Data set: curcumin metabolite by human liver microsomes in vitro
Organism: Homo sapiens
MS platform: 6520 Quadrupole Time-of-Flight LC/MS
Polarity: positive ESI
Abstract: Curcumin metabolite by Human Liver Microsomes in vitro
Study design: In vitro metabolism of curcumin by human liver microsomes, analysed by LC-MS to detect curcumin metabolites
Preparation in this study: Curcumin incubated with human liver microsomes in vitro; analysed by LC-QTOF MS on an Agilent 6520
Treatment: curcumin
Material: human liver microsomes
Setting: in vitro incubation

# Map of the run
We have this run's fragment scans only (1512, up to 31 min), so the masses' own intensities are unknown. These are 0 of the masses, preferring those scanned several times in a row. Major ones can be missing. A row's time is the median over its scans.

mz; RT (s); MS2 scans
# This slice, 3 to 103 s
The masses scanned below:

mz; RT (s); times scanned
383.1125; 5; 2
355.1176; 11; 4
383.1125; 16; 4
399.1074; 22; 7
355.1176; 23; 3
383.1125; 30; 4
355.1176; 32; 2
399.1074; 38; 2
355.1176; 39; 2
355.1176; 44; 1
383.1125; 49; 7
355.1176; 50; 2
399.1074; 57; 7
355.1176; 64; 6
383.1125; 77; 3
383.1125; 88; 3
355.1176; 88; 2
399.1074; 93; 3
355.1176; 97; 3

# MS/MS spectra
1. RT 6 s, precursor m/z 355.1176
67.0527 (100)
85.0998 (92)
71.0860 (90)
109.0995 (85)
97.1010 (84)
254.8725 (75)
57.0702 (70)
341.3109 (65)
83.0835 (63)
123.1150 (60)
Fragments with one fitting formula: 97.1010 C7H13+, 71.0860 C5H11+, 57.0702 C4H9+.

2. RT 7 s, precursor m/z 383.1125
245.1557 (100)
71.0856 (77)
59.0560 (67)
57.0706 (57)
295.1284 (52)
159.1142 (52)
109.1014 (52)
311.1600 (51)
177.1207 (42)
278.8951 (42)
Fragments with one fitting formula: 109.1014 C8H13+, 71.0856 C5H11+, 57.0706 C4H9+.

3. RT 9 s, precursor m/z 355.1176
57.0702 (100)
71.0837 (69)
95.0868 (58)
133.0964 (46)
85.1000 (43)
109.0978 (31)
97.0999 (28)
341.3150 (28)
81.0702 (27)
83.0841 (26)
Tentative composition C20H19O6+. Some main peaks are unassigned, so the spectrum may be mixed.

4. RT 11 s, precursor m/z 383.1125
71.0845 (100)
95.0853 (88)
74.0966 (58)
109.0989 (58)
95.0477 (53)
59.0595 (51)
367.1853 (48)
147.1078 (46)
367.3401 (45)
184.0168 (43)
Fragments with one fitting formula: 95.0853 C7H11+, 74.0966 C4H12N+, 71.0845 C5H11+, 59.0595 C2H7N2+.

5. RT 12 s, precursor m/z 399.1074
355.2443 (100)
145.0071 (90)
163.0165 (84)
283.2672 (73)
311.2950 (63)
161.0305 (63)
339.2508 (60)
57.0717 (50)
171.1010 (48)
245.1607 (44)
No confident match or formula.

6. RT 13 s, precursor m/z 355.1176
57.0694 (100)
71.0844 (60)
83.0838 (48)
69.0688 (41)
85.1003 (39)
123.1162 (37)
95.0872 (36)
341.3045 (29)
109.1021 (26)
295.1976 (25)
Tentative composition C20H19O6+. Some main peaks are unassigned, so the spectrum may be mixed.

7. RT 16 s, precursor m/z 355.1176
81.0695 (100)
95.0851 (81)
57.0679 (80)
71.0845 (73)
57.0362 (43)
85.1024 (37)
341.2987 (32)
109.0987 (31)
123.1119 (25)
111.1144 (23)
Tentative composition C20H19O6+. Some main peaks are unassigned, so the spectrum may be mixed.

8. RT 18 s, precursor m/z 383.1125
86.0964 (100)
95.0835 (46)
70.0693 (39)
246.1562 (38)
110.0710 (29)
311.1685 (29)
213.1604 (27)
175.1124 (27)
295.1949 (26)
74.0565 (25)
Fragments with one fitting formula: 86.0964 C5H12N+. Possible markers: 86.0964 (leucine or isoleucine immonium).

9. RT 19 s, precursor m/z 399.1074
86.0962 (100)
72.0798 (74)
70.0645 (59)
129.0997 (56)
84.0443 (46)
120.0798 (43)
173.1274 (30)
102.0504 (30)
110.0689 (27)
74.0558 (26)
Fragments with one fitting formula: 120.0798 C8H10N+, 86.0962 C5H12N+, 84.0443 C4H6NO+, 72.0798 C4H10N+, 70.0645 C4H8N+. Possible markers: 120.0798 (phenylalanine immonium), 86.0962 (leucine or isoleucine immonium), 84.0443 (glutamate or glutamine fragment).

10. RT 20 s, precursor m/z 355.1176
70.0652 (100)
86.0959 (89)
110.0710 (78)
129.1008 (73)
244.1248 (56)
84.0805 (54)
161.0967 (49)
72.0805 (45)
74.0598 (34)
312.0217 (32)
Fragments with one fitting formula: 86.0959 C5H12N+, 84.0805 C5H10N+, 74.0598 C3H8NO+, 72.0805 C4H10N+, 70.0652 C4H8N+. Possible markers: 86.0959 (leucine or isoleucine immonium), 84.0805 (lysine or pipecolate immonium), 70.0652 (proline immonium).

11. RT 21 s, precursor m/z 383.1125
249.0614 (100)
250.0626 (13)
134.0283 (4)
Unassigned.

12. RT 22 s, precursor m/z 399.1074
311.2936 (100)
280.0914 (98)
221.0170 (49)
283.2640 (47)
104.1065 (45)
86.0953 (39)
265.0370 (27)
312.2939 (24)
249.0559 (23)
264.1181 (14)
Fragments with one fitting formula: 104.1065 C5H14NO+, 86.0953 C5H12N+. Possible markers: 104.1065 (choline), 86.0953 (leucine or isoleucine immonium).

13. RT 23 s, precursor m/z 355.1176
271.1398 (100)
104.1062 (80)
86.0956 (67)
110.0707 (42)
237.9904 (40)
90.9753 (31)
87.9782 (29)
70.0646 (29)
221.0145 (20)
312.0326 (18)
Fragments with one fitting formula: 110.0707 C5H8N3+, 104.1062 C5H14NO+, 86.0956 C5H12N+, 70.0646 C4H8N+. Possible markers: 110.0707 (histidine immonium), 104.1062 (choline), 86.0956 (leucine or isoleucine immonium).

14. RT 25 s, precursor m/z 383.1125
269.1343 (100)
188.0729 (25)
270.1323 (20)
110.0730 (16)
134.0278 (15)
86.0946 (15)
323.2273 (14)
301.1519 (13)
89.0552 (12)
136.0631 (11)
Formula candidates: C19H19ClF3N2O+, score 0.43.

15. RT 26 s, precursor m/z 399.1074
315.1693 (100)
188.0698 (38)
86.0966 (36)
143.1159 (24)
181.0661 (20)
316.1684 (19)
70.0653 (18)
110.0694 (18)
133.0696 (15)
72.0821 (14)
Fragments with one fitting formula: 86.0966 C5H12N+, 70.0653 C4H8N+. Possible markers: 86.0966 (leucine or isoleucine immonium), 70.0653 (proline immonium).

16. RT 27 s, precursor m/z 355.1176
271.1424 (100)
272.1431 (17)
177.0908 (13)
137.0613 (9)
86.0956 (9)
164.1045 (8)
Tentative composition C20H19O6+. A better scan would help confirm this. Some main peaks are unassigned, so the spectrum may be mixed.

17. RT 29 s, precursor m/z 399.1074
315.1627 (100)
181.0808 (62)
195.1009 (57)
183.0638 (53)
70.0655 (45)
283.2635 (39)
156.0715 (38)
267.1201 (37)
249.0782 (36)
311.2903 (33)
Fragments with one fitting formula: 70.0655 C4H8N+. Possible markers: 70.0655 (proline immonium).

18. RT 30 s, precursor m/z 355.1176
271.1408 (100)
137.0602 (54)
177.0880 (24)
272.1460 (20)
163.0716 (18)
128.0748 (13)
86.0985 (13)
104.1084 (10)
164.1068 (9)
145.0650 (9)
Tentative composition C20H19O6+. Some main peaks are unassigned, so the spectrum may be mixed.

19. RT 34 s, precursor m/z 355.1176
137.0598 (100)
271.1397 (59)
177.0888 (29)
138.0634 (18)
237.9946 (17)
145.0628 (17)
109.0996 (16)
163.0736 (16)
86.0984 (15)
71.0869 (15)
Unknown.

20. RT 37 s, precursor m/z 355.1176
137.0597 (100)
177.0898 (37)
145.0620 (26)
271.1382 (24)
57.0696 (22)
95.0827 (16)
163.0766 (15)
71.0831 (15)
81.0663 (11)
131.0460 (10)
Tentative composition C20H19O6+. (p = 0.81).
Annotated peaks:
- 57.0696 C4H9+
- 137.0597 C8H9O2+
- 177.0898 C11H13O2+ loss of C9H6O4

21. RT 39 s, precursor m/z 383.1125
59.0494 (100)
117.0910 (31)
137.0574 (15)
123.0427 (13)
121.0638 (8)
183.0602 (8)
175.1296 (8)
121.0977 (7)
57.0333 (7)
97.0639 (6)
Fragments with one fitting formula: 117.0910 C6H13O2+, 59.0494 C3H7O+, 57.0333 C3H5O+.

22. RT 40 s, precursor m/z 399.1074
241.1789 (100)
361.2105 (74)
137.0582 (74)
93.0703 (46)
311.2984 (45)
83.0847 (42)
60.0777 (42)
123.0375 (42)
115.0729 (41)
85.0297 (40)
Fragments with one fitting formula: 93.0703 C7H9+, 83.0847 C6H11+.

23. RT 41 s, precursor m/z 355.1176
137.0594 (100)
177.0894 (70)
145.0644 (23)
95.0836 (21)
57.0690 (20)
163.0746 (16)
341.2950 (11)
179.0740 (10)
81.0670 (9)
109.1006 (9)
Tentative composition C20H19O6+. (p = 0.87).
Annotated peaks:
- 57.0690 C4H9+
- 109.1006 C8H13+
- 137.0594 C8H9O2+
- 145.0644 C10H9O+
- 163.0746 C10H11O2+ loss of C10H8O4

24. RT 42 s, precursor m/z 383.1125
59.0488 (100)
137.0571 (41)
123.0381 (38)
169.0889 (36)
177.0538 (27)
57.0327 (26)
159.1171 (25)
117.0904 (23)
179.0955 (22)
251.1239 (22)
Fragments with one fitting formula: 159.1171 C12H15+, 59.0488 C3H7O+, 57.0327 C3H5O+.

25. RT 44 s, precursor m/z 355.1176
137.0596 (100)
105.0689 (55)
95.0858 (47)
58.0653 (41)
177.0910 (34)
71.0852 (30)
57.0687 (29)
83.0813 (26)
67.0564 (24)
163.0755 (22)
Tentative composition C20H19O6+.

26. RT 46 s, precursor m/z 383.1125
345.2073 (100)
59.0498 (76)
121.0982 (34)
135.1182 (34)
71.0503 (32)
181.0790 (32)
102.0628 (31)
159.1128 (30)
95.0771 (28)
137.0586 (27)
Fragments with one fitting formula: 59.0498 C3H7O+.

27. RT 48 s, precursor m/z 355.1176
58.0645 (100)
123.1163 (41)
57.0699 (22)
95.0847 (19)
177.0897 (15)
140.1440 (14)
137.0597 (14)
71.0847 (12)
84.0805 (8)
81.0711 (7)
Tentative composition C20H19O6+. A better scan would help confirm this.

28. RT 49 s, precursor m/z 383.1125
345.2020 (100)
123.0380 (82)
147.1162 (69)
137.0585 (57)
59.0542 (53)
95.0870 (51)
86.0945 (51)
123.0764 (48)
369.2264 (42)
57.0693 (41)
Fragments with one fitting formula: 147.1162 C11H15+, 57.0693 C4H9+.

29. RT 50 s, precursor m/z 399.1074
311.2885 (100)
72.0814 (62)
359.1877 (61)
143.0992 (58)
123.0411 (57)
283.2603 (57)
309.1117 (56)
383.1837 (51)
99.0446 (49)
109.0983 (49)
Fragments with one fitting formula: 99.0446 C5H7O2+, 72.0814 C4H10N+.

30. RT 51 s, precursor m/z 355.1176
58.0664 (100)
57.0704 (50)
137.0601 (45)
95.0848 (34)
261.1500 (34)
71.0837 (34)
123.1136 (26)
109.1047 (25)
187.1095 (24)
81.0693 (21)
Fragments with one fitting formula: 137.0601 C8H9O2+, 95.0848 C7H11+, 81.0693 C6H9+, 57.0704 C4H9+.

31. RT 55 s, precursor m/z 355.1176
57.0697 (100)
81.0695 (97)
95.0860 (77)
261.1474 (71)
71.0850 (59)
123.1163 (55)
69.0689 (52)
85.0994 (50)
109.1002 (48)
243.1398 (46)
Fragments with one fitting formula: 123.1163 C9H15+, 109.1002 C8H13+, 95.0860 C7H11+, 81.0695 C6H9+, 71.0850 C5H11+, 69.0689 C5H9+, 57.0697 C4H9+.

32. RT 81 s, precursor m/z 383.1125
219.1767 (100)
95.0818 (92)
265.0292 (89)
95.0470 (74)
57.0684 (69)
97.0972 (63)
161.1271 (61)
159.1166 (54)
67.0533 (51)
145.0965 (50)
Tentative composition C21H19O7+. Some main peaks are unassigned, so the spectrum may be mixed.

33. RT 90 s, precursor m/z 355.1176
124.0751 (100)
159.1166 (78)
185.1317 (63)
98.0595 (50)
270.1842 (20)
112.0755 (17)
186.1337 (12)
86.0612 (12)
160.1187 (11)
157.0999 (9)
Fragments with one fitting formula: 159.1166 C12H15+, 157.0999 C12H13+.

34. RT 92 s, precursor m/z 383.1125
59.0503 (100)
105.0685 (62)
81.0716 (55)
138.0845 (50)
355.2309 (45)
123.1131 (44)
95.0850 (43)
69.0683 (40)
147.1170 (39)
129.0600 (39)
Fragments with one fitting formula: 147.1170 C11H15+, 95.0850 C7H11+.

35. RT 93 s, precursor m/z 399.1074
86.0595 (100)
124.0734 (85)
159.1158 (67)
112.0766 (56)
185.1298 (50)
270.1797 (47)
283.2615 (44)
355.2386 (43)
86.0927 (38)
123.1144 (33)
Fragments with one fitting formula: 159.1158 C12H15+, 86.0595 C4H8NO+.

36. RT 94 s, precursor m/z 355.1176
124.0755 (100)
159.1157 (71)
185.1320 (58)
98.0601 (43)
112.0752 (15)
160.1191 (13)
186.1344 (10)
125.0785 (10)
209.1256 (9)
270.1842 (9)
Fragments with one fitting formula: 159.1157 C12H15+, 98.0601 C5H8NO+.

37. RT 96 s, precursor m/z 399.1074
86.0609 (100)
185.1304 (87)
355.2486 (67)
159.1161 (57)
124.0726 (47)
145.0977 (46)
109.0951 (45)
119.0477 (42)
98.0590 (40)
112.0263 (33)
Fragments with one fitting formula: 159.1161 C12H15+.

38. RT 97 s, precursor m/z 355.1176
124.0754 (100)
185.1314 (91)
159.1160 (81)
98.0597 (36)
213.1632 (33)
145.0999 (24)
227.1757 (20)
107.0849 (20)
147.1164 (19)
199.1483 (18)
Tentative composition C20H19O6+. This spectrum alone may not be enough to confirm it.

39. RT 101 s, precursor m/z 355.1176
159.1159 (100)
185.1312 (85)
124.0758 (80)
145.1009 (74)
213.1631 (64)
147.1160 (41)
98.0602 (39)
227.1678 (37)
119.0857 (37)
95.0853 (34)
Tentative composition C20H19O6+. This spectrum alone may not be enough to confirm it.

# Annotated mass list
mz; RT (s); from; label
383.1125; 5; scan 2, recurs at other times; unlabelled (perhaps background, or a peak's tail)
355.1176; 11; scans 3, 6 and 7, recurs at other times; tentatively C20H19O6+ (the spectrum may be mixed) (perhaps background, or a peak's tail)
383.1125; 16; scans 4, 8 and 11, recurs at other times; unlabelled (perhaps background, or a peak's tail)
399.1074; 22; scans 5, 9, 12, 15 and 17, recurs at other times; unlabelled (perhaps background, or a peak's tail)
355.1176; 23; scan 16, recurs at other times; tentatively C20H19O6+ (the spectrum may be mixed) (perhaps background, or a peak's tail)
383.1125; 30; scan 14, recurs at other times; unlabelled (perhaps background, or a peak's tail)
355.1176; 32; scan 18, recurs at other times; tentatively C20H19O6+ (the spectrum may be mixed) (perhaps background, or a peak's tail)
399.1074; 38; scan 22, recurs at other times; unlabelled (perhaps background, or a peak's tail)
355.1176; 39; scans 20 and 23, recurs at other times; tentatively C20H19O6+ (perhaps background, or a peak's tail)
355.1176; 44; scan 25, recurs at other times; tentatively C20H19O6+ (perhaps background, or a peak's tail)
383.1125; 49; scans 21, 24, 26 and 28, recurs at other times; unlabelled (perhaps background, or a peak's tail)
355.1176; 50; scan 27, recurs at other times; tentatively C20H19O6+ (perhaps background, or a peak's tail)
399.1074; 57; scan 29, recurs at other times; unlabelled (perhaps background, or a peak's tail)
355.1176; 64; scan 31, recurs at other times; unlabelled (perhaps background, or a peak's tail)
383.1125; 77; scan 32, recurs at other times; tentatively C21H19O7+ (the spectrum may be mixed) (perhaps background, or a peak's tail)
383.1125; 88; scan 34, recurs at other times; unlabelled (perhaps background, or a peak's tail)
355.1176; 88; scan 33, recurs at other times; unlabelled (perhaps background, or a peak's tail)
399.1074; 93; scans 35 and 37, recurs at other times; unlabelled (perhaps background, or a peak's tail)
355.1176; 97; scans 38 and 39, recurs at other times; tentatively C20H19O6+ (perhaps background, or a peak's tail)